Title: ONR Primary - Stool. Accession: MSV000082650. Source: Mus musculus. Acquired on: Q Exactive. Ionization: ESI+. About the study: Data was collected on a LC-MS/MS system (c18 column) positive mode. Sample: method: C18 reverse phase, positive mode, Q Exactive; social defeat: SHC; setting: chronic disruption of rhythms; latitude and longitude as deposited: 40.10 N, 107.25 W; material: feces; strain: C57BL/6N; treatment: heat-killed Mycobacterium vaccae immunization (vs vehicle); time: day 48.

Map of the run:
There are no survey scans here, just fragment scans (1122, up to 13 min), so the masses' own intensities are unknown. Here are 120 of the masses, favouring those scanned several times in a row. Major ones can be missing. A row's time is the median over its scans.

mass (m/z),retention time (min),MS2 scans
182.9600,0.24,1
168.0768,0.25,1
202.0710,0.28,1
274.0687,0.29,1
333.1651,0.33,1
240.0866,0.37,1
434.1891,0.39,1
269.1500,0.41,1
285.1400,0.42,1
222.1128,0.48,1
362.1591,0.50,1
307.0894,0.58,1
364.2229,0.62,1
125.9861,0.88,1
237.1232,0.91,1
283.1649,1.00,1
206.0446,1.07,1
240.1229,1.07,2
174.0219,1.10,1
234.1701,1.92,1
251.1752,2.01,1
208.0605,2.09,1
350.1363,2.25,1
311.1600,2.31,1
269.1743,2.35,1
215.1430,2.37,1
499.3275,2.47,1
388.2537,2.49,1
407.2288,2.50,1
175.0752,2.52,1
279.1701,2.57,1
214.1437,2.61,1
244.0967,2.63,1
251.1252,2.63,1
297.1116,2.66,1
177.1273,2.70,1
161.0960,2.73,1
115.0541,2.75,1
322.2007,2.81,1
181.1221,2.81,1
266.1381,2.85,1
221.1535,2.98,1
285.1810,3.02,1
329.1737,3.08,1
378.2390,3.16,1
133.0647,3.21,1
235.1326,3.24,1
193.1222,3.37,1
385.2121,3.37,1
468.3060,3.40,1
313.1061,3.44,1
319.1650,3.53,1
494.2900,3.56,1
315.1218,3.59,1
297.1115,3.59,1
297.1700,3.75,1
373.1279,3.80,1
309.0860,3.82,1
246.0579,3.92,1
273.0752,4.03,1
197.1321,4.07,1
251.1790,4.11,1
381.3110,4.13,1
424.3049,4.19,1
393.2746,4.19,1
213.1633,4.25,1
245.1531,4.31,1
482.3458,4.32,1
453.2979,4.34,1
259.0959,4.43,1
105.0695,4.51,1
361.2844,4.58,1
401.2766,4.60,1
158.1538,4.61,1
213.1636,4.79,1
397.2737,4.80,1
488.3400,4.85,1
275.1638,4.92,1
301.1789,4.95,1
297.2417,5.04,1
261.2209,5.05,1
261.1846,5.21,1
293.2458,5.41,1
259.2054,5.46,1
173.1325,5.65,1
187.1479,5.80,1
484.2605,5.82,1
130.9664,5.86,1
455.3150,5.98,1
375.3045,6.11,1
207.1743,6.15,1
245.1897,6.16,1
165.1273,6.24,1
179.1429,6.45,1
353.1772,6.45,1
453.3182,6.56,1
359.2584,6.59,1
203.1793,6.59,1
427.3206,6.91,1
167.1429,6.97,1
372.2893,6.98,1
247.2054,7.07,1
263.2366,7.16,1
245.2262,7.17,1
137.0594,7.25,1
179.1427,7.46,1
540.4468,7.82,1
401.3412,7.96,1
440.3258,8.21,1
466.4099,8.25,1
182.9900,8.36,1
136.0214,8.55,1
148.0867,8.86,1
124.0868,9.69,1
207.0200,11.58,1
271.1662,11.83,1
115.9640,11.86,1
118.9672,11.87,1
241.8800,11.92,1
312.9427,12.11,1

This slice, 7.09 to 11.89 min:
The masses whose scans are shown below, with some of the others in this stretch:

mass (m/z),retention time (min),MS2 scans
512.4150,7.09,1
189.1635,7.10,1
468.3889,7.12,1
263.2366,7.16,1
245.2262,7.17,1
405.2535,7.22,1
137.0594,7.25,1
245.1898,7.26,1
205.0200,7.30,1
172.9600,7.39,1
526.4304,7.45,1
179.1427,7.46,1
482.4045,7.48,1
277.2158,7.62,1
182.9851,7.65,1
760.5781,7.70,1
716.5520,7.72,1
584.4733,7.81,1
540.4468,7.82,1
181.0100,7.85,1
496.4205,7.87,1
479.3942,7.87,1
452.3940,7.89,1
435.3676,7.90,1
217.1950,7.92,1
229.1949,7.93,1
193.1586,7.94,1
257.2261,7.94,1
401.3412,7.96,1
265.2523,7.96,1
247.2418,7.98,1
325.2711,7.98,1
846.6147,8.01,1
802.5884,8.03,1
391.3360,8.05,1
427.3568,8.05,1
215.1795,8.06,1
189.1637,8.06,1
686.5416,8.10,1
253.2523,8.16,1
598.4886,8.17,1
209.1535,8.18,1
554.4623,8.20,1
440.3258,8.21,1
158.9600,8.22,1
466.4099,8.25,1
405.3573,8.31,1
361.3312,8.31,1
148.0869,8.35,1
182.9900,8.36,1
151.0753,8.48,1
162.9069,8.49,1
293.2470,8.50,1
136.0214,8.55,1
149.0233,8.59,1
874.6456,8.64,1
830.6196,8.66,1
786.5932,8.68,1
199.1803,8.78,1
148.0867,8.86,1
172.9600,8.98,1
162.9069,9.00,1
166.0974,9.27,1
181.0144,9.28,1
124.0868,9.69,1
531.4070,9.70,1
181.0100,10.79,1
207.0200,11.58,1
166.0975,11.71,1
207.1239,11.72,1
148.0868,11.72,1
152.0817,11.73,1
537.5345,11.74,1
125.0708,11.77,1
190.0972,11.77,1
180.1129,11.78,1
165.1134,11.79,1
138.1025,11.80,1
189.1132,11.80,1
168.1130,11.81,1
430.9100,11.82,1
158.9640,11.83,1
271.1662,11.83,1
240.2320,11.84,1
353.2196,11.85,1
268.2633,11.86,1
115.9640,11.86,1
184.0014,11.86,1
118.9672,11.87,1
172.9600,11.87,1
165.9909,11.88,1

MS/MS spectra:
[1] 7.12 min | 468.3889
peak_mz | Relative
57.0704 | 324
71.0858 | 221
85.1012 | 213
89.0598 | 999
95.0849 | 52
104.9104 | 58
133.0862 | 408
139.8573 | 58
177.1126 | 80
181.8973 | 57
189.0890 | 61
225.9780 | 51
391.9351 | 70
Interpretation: [M+NH4]+ of C24H50O7; a weak lead is Hexaethylene glycol monododecyl ether, CCCCCCCCCCCCOCCOCCOCCOCCOCCOCCO or something close to it. Estimated probability 0.54. Class: Organooxygen compounds.

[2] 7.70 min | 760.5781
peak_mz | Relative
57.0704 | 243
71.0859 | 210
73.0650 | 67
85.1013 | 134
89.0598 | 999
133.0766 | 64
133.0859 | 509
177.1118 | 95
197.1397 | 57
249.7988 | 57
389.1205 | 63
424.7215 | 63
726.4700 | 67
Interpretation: Peaks explained: 133.0859 C6H13O3+, 89.0598 C4H9O2+, 71.0859 C5H11+, 57.0704 C4H9+. [M+NH4]+ of C38H78O13; a weak lead is CCCCCCCCCCCCCCOCCOCCOCCOCCOCCOCCOCCOCCOCCOCCOCCOCCO or something close to it. Estimated probability 0.50. Class: Organooxygen compounds.

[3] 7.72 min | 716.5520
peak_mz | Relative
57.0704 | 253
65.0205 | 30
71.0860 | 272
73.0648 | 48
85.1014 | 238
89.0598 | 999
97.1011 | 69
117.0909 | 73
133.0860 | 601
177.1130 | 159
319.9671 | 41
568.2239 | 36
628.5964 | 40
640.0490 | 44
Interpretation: Fragments: 133.0860 C6H13O3+, 89.0598 C4H9O2+, 71.0860 C5H11+, 57.0704 C4H9+. [M+NH4]+ of C36H74O12; a weak lead is CCCCCCCCCCCCCCOCCOCCOCCOCCOCCOCCOCCOCCOCCOCCOCCO or something close to it. Estimated probability 0.57. Class: Organooxygen compounds.

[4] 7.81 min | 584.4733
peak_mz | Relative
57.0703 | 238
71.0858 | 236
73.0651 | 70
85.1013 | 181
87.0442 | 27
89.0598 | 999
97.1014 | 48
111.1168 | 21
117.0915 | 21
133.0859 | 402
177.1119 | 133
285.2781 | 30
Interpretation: Peaks explained: 177.1119 C8H17O4+, 133.0859 C6H13O3+, 89.0598 C4H9O2+, 85.1013 C6H13+, 71.0858 C5H11+, 57.0703 C4H9+. [M+NH4]+ of C30H62O9; a weak lead is CCCCCCCCCCCCCCOCCOCCOCCOCCOCCOCCOCCOCCO or something close to it. Estimated probability 0.61. Class: Organooxygen compounds.

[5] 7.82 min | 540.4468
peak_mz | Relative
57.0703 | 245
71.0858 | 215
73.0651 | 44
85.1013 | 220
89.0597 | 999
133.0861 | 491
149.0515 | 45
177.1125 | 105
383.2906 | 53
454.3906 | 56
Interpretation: [M+NH4]+ of C28H58O8; a weak lead is CCCCCCCCCCCCCCOCCOCCOCCOCCOCCOCCOCCO or something close to it. Estimated probability 0.61. Class: Organooxygen compounds.

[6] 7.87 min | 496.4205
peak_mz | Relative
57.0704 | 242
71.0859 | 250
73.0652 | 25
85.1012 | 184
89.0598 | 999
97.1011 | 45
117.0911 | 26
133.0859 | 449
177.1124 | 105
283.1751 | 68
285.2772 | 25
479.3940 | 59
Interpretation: Fragments: 479.3940 C26H55O7+, 283.1751 C12H27O7+, 97.1011 C7H13+, 85.1012 C6H13+, 71.0859 C5H11+, 57.0704 C4H9+. [M+NH4]+ of C26H54O7; a weak lead is 3,6,9,12,15,18-Hexaoxadotriacontan-1-ol, CCCCCCCCCCCCCCOCCOCCOCCOCCOCCOCCO or something close to it. Estimated probability 0.59. Class: Organooxygen compounds.

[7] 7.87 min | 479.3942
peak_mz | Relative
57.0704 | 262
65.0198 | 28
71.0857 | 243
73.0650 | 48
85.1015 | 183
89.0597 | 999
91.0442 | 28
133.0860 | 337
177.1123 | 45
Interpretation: Comes out with scan 6, and the two masses fit one molecule, C26H54O7, as [M+NH4]+ there and [M+H]+ here. Assigned ions: 71.0857 C5H11+, 57.0704 C4H9+. [M+H]+ of C26H54O7; a weak lead is 3,6,9,12,15,18-Hexaoxadotriacontan-1-ol, CCCCCCCCCCCCCCOCCOCCOCCOCCOCCOCCO or something close to it. Estimated probability 0.67. Class: Organooxygen compounds.

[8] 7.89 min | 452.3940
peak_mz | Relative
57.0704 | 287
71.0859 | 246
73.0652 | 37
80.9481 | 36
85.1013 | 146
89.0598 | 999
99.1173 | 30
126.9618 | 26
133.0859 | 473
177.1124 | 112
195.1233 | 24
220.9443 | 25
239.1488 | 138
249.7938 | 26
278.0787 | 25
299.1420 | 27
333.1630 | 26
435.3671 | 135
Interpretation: Mass differences fit NH3 to 435.3671. Fragment formulas: 71.0859 C5H11+, 57.0704 C4H9+. [M+NH4]+ of C24H50O6; a weak lead is CCCCCCCCCCCCCCOCCOCCOCCOCCOCCO or something close to it. Estimated probability 0.54. Class: Organooxygen compounds.

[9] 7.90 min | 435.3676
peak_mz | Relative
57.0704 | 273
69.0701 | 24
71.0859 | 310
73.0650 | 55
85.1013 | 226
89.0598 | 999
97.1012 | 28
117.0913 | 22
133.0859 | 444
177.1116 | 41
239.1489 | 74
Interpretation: Elutes with scan 8, and together they fit one molecule, C24H50O6, as [M+NH4]+ there and [M+H]+ here. Fragment formulas: 239.1489 C10H23O6+, 85.1013 C6H13+, 71.0859 C5H11+, 57.0704 C4H9+. [M+H]+ of C24H50O6; a weak lead is CCCCCCCCCCCCCCOCCOCCOCCOCCOCCO or something close to it. Estimated probability 0.54. Class: Organooxygen compounds.

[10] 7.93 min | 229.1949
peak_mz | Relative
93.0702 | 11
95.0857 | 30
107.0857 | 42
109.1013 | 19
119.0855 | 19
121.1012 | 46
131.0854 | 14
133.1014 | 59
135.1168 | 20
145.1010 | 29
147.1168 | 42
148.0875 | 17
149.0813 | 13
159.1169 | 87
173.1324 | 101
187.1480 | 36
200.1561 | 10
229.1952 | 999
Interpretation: Fragments: 173.1324 C13H17+, 159.1169 C12H15+, 147.1168 C11H15+, 133.1014 C10H13+, 121.1012 C9H13+, 107.0857 C8H11+. Composition C17H25+; not identified further. Estimated probability 0.99.

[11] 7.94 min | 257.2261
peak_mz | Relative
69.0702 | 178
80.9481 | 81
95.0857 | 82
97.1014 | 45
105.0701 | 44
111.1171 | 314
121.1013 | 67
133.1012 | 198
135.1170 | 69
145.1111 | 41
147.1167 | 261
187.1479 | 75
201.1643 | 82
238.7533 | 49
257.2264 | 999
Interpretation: Assigned product ions: 147.1167 C11H15+, 111.1171 C8H15+. Composition C19H29+; not identified further. Estimated probability 0.98.

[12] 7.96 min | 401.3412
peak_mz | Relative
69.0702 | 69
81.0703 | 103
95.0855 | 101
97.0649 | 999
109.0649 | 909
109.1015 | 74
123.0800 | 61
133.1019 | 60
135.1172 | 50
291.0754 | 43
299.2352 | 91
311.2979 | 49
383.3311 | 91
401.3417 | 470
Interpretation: Assigned product ions: 109.0649 C7H9O+, 97.0649 C6H9O+, 81.0703 C6H9+. Composition C27H45O2+; not identified further. Estimated probability 1.00. Class: Steroids and steroid derivatives.

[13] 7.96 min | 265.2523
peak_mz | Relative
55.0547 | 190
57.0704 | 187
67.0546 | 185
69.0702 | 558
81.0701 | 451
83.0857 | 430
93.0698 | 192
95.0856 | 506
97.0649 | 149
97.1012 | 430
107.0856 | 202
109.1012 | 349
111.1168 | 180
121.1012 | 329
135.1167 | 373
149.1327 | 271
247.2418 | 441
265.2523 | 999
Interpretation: Assigned ions: 247.2418 C18H31+, 95.0856 C7H11+, 81.0701 C6H9+, 69.0702 C5H9+. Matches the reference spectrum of FA 18:1: C18H34O2, ion [M+H-H2O]+. The chain is known only by its carbons and double bonds. Class: fatty acid.

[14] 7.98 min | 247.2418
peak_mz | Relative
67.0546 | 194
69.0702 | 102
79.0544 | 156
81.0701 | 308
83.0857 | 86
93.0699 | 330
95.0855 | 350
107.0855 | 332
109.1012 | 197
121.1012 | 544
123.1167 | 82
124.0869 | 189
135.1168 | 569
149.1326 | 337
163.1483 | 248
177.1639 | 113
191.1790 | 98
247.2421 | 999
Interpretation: Elutes with scan 13, and the two masses fit one molecule, C18H34O2, as [M+H-H2O]+ there and [M+H-2H2O]+ here. That would make the ion C18H31+.

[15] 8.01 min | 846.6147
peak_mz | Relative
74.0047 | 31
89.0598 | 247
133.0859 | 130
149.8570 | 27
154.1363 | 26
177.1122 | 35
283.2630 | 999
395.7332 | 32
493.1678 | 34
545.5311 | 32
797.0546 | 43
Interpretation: Fragments: 283.2630 C18H35O2+, 133.0859 C6H13O3+, 89.0598 C4H9O2+. Likely CCCCCCCCCCCCCCCC(=O)OCCOCCOCCOCCOCCOCCOCCOCCOCCOCCOCCOCCOCCO or a close isomer (C42H84O15, [M+NH4]+). Estimated probability 0.72.

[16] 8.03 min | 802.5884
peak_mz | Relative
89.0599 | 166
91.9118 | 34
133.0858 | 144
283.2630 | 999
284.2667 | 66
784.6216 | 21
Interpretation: Likely CCCCCCCCCCCCCCCC(=O)OCCOCCOCCOCCOCCOCCOCCOCCOCCOCCOCCOCCO or a close isomer (C40H80O14, [M+NH4]+). Estimated probability 0.72. Class: Fatty Acyls.

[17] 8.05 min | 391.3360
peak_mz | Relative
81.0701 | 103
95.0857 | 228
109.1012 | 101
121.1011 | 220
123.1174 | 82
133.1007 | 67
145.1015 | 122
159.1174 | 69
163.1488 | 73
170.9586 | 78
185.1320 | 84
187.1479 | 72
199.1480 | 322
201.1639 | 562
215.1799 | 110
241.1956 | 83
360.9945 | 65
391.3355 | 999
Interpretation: Composition C29H43+; not identified further. This ion alone may not settle the call. Estimated probability 0.95.

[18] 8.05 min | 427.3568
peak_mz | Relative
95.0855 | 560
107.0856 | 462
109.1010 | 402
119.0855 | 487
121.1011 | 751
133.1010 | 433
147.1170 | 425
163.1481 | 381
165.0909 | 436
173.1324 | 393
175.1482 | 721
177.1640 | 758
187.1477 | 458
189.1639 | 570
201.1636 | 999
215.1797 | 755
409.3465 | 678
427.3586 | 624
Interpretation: Peaks explained: 409.3465 C29H45O+, 215.1797 C16H23+, 201.1636 C15H21+, 177.1640 C13H21+, 175.1482 C13H19+, 121.1011 C9H13+. Composition C29H47O2+; not identified further. Estimated probability 0.99.

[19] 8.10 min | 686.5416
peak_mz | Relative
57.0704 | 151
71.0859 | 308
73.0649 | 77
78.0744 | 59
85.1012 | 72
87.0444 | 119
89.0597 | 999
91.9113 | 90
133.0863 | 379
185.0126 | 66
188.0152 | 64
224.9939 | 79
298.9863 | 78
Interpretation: Fragments: 133.0863 C6H13O3+, 89.0597 C4H9O2+, 87.0444 C4H7O2+, 73.0649 C4H9O+, 71.0859 C5H11+, 57.0704 C4H9+. [M+NH4]+ of C35H72O11; a weak lead is CCCCCCCCCCCCCCCOCCOCCOCCOCCOCCOCCOCCOCCOCCOCCO or something close to it. Estimated probability 0.52. Class: Organooxygen compounds.
Possible structures for C35H72O11 [M+NH4]+ (probability):
CCCCCCCCCCCCCCCOCCOCCOCCOCCOCCOCCOCCOCCOCCOCCO (40%)
other (60%)

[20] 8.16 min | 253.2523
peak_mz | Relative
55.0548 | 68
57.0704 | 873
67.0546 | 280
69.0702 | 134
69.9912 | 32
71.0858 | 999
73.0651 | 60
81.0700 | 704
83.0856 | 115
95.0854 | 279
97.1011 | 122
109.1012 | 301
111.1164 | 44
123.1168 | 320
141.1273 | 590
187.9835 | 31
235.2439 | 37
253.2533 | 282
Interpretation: Fragments: 81.0700 C6H9+, 71.0858 C5H11+, 57.0704 C4H9+. Composition C17H33O+; not identified further. Estimated probability 1.00. Class: Fatty Acyls.

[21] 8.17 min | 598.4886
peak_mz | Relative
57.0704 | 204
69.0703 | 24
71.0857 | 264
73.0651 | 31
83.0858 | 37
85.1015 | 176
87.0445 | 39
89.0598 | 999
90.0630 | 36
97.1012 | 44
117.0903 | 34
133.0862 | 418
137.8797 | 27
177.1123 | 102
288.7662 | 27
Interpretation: Fragment formulas: 85.1015 C6H13+, 71.0857 C5H11+, 57.0704 C4H9+. [M+NH4]+ of C31H64O9; a weak lead is CCCCCCCCCCCCCCCOCCOCCOCCOCCOCCOCCOCCOCCO or something close to it. Estimated probability 0.64. Class: Organooxygen compounds.

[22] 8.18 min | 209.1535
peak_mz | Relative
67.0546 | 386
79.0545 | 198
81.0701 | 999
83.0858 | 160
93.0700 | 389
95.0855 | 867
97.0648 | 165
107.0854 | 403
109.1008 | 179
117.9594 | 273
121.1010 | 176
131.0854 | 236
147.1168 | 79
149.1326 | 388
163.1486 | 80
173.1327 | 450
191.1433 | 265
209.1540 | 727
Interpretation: Composition C13H21O2+; not identified further. Estimated probability 1.00.

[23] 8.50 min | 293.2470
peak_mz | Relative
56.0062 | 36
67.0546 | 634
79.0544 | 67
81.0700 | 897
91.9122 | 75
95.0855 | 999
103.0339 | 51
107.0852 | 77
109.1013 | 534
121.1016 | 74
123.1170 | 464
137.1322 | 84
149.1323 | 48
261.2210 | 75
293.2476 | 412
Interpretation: Peaks explained: 137.1322 C10H17+, 123.1170 C9H15+, 109.1013 C8H13+, 95.0855 C7H11+, 81.0700 C6H9+, 67.0546 C5H7+. Composition C19H33O2+; not identified further. Estimated probability 1.00. Class: Fatty Acyls.

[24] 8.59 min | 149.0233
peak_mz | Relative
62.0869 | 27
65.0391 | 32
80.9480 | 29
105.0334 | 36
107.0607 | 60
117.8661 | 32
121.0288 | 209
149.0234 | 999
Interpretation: Fragment formulas: 121.0288 C7H5O2+, 105.0334 C7H5O+, 65.0391 C5H5+. Composition C8H5O3+; not identified further. Estimated probability 0.98.

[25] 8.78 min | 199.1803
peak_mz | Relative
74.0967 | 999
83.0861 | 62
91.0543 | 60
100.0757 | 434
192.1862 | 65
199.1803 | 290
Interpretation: Peaks explained: 100.0757 C5H10NO+, 74.0967 C4H12N+. Likely formula C11H22N2O ([M+H]+, ion C11H23N2O+). Estimated probability 0.95. Class: Organic carbonic acids and derivatives.
Possible structures for C11H22N2O [M+H]+ (probability):
3-cyclohexyl-1,1-diethylurea, CCN(CC)C(=O)NC1CCCCC1 (20%)
other (80%)

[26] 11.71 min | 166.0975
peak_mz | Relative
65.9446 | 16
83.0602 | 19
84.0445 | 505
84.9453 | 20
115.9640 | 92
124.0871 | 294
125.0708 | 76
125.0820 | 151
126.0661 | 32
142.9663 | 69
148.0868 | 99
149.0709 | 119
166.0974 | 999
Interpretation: Fragment formulas: 124.0871 C6H10N3+, 84.0445 C4H6NO+. Composition C8H12N3O+; not identified further. Estimated probability 1.00.

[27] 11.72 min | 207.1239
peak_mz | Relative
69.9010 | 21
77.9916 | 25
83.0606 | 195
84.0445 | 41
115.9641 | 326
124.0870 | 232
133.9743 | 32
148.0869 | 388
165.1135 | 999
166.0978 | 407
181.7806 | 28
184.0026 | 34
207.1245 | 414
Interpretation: Composition C10H15N4O+; not identified further. Estimated probability 0.95.

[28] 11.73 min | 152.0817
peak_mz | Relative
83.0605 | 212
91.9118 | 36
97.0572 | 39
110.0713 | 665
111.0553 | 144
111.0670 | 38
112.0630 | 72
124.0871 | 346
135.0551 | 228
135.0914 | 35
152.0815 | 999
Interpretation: Fragments: 135.0551 C7H7N2O+, 124.0871 C6H10N3+, 111.0553 C5H7N2O+, 110.0713 C5H8N3+, 83.0605 C4H7N2+. Composition C7H10N3O+; not identified further. Estimated probability 1.00.

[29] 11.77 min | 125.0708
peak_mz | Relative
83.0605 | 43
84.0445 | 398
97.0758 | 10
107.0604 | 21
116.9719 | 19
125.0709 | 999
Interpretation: Fragment formulas: 107.0604 C6H7N2+, 84.0445 C4H6NO+, 83.0605 C4H7N2+. Composition C6H9N2O+; not identified further. Estimated probability 1.00.

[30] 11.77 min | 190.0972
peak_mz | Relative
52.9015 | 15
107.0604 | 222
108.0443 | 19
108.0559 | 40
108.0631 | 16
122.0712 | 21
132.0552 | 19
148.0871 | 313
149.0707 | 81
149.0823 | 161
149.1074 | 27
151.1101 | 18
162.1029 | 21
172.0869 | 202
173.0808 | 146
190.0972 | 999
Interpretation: Assigned ions: 172.0869 C10H10N3+, 148.0871 C8H10N3+, 107.0604 C6H7N2+. Likely formula C10H11N3O ([M+H]+, ion C10H12N3O+). Estimated probability 0.78.
Possible structures for C10H11N3O [M+H]+ (probability):
Cc1cc(C)n2c(=O)cc(C)nc2n1 (in silico) (10%)
other (90%)

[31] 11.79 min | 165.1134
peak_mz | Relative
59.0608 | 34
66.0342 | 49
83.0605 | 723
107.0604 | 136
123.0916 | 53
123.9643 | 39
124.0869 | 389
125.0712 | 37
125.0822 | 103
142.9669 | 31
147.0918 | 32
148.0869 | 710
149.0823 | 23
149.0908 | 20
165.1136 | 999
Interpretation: Peaks explained: 148.0869 C8H10N3+, 124.0869 C6H10N3+, 83.0605 C4H7N2+. Composition C8H13N4+; not identified further. Estimated probability 1.00.

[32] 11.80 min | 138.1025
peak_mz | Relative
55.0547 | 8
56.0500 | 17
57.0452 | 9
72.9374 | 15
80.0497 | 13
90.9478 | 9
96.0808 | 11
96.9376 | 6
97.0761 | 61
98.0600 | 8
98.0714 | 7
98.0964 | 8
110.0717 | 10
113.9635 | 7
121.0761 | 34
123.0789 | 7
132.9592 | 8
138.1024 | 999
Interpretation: Fragment formulas: 121.0761 C7H9N2+, 110.0717 C5H8N3+, 97.0761 C5H9N2+, 96.0808 C6H10N+, 80.0497 C5H6N+, 56.0500 C3H6N+. Composition C7H12N3+; not identified further. Estimated probability 1.00.

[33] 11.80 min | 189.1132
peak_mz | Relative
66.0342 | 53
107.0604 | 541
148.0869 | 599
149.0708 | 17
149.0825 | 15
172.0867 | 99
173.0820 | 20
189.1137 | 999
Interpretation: Fragments: 172.0867 C10H10N3+, 148.0869 C8H10N3+, 107.0604 C6H7N2+. Composition C10H13N4+; not identified further. Estimated probability 0.99.

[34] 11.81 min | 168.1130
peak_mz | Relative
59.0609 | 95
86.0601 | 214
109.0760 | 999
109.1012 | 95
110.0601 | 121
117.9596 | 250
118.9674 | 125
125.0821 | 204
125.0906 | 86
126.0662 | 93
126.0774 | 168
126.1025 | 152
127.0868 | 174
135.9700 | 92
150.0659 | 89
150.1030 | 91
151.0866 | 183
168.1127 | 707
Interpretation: Assigned ions: 151.0866 C8H11N2O+, 127.0868 C6H11N2O+, 109.0760 C6H9N2+, 86.0601 C4H8NO+. Likely formula C8H13N3O ([M+H]+, ion C8H14N3O+). Estimated probability 0.85.

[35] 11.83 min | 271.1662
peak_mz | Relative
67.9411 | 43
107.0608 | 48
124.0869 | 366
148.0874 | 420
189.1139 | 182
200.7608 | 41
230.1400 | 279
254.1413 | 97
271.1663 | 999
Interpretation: Fragment formulas: 230.1400 C12H16N5+, 189.1139 C10H13N4+, 148.0874 C8H10N3+, 124.0869 C6H10N3+, 107.0608 C6H7N2+. Tentative composition C14H19N6+. Estimated probability 0.58.

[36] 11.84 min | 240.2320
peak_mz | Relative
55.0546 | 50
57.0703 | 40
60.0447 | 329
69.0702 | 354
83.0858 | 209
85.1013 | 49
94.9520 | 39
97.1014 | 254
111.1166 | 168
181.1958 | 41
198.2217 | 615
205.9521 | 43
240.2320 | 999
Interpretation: Assigned product ions: 198.2217 C13H28N+, 69.0702 C5H9+, 60.0447 C2H6NO+. Composition C15H30NO+; not identified further. Estimated probability 1.00.

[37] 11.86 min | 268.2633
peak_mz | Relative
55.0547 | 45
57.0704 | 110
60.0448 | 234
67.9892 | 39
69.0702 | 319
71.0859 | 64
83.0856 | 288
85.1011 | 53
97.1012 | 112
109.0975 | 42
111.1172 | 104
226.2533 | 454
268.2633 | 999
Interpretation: Assigned ions: 226.2533 C15H32N+, 69.0702 C5H9+. Composition C17H34NO+; not identified further. Estimated probability 1.00.

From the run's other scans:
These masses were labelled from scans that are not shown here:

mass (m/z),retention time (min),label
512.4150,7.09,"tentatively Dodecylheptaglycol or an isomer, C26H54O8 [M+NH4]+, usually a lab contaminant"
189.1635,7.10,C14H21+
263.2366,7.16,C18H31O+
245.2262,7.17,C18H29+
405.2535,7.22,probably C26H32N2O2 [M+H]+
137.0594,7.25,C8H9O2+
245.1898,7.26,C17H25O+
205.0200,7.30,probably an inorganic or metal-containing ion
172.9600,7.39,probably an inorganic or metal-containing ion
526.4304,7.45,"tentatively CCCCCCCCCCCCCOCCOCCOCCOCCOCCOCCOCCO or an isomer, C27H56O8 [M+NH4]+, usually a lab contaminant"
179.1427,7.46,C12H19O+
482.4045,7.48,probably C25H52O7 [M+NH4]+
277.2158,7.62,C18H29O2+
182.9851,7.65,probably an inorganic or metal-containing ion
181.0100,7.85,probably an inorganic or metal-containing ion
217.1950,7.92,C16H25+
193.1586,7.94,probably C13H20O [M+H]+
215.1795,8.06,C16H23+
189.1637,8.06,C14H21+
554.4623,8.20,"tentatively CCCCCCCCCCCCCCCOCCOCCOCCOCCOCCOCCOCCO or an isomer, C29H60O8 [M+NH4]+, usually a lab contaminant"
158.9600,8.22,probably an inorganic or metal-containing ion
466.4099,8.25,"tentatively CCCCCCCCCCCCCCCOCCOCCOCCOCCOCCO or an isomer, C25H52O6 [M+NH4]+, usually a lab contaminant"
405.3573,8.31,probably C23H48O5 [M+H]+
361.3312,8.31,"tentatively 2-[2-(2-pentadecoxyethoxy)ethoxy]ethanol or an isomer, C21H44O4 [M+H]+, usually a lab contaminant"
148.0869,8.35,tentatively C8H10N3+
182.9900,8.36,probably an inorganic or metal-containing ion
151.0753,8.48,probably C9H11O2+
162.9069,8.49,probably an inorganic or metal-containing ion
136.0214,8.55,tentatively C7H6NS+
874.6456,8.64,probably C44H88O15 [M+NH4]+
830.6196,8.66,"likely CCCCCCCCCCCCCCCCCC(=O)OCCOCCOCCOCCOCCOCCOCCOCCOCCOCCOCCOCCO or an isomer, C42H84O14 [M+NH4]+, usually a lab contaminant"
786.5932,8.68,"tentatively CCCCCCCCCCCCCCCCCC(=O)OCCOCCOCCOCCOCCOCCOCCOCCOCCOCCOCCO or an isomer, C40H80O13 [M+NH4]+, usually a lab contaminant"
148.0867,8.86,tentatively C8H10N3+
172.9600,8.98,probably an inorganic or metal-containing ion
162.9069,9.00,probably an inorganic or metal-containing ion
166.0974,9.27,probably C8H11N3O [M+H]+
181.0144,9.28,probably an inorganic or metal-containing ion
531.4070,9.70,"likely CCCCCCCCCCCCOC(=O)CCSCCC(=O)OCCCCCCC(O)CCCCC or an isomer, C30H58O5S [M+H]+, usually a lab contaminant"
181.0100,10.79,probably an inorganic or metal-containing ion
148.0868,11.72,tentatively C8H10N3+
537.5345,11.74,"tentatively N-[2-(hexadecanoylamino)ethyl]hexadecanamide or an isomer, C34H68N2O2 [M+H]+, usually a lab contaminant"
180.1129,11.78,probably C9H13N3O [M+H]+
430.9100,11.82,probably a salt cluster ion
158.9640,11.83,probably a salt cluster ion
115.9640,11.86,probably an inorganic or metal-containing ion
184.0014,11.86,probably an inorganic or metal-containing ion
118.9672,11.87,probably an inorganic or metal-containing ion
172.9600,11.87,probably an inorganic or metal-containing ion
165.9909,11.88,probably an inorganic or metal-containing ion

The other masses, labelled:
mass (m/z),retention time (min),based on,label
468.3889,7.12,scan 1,"tentatively Hexaethylene glycol monododecyl ether or an isomer, C24H50O7 [M+NH4]+, usually a lab contaminant"
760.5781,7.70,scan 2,"tentatively CCCCCCCCCCCCCCOCCOCCOCCOCCOCCOCCOCCOCCOCCOCCOCCOCCO or an isomer, C38H78O13 [M+NH4]+, usually a lab contaminant"
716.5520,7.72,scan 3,"tentatively CCCCCCCCCCCCCCOCCOCCOCCOCCOCCOCCOCCOCCOCCOCCOCCO or an isomer, C36H74O12 [M+NH4]+, usually a lab contaminant"
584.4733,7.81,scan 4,"tentatively CCCCCCCCCCCCCCOCCOCCOCCOCCOCCOCCOCCOCCO or an isomer, C30H62O9 [M+NH4]+, usually a lab contaminant"
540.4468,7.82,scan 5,"tentatively CCCCCCCCCCCCCCOCCOCCOCCOCCOCCOCCOCCO or an isomer, C28H58O8 [M+NH4]+, usually a lab contaminant"
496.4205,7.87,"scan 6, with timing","probably [M+NH4]+ of the molecule that gives 479.3942 (tentatively 3,6,9,12,15,18-Hexaoxadotriacontan-1-ol or an isomer), usually a lab contaminant"
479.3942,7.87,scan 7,"tentatively 3,6,9,12,15,18-Hexaoxadotriacontan-1-ol or an isomer, C26H54O7 [M+H]+, usually a lab contaminant"
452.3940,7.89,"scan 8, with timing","probably [M+NH4]+ of the molecule that gives 435.3676 (tentatively CCCCCCCCCCCCCCOCCOCCOCCOCCOCCO or an isomer), usually a lab contaminant"
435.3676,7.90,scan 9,"tentatively CCCCCCCCCCCCCCOCCOCCOCCOCCOCCO or an isomer, C24H50O6 [M+H]+, usually a lab contaminant"
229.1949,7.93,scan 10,C17H25+
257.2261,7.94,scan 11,C19H29+
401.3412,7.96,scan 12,C27H45O2+
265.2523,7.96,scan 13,"putatively FA 18:1, C18H34O2 [M+H-H2O]+"
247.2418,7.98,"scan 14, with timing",probably [M+H-2H2O]+ of the molecule that gives 265.2523 (putatively FA 18:1)
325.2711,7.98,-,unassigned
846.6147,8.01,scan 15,"likely CCCCCCCCCCCCCCCC(=O)OCCOCCOCCOCCOCCOCCOCCOCCOCCOCCOCCOCCOCCO or an isomer, C42H84O15 [M+NH4]+, usually a lab contaminant"
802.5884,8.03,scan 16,"likely CCCCCCCCCCCCCCCC(=O)OCCOCCOCCOCCOCCOCCOCCOCCOCCOCCOCCOCCO or an isomer, C40H80O14 [M+NH4]+, usually a lab contaminant"
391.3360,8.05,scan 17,probably C29H43+
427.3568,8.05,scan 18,C29H47O2+
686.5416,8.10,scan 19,"tentatively CCCCCCCCCCCCCCCOCCOCCOCCOCCOCCOCCOCCOCCOCCOCCO or an isomer, C35H72O11 [M+NH4]+, usually a lab contaminant"
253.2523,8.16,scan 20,C17H33O+
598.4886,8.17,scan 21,"tentatively CCCCCCCCCCCCCCCOCCOCCOCCOCCOCCOCCOCCOCCO or an isomer, C31H64O9 [M+NH4]+, usually a lab contaminant"
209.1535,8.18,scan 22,C13H21O2+
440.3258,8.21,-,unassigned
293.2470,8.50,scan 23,C19H33O2+
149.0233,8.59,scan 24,C8H5O3+
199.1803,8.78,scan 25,probably C11H22N2O [M+H]+
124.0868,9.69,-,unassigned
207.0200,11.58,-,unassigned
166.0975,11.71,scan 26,C8H12N3O+
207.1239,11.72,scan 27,C10H15N4O+
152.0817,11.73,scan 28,C7H10N3O+
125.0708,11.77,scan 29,C6H9N2O+
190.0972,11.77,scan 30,probably C10H11N3O [M+H]+
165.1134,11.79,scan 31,C8H13N4+
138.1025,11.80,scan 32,C7H12N3+
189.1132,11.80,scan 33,C10H13N4+
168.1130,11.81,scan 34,probably C8H13N3O [M+H]+
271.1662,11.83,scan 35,tentatively C14H19N6+
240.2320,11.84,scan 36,C15H30NO+
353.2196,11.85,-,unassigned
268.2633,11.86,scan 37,C17H34NO+

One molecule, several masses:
- At 7.87 min, 2 masses probably come from one molecule, tentatively 3,6,9,12,15,18-Hexaoxadotriacontan-1-ol or an isomer (C26H54O7), usually a lab contaminant: 479.3942 [M+H]+ and 496.4205 [M+NH4]+.
- At 7.90 min, 2 masses probably come from one molecule, tentatively CCCCCCCCCCCCCCOCCOCCOCCOCCOCCO or an isomer (C24H50O6), usually a lab contaminant: 435.3676 [M+H]+ and 452.3940 [M+NH4]+.
- At 7.96 min, 2 masses probably come from one molecule, putatively FA 18:1 (C18H34O2): 265.2523 [M+H-H2O]+ and 247.2418 [M+H-2H2O]+.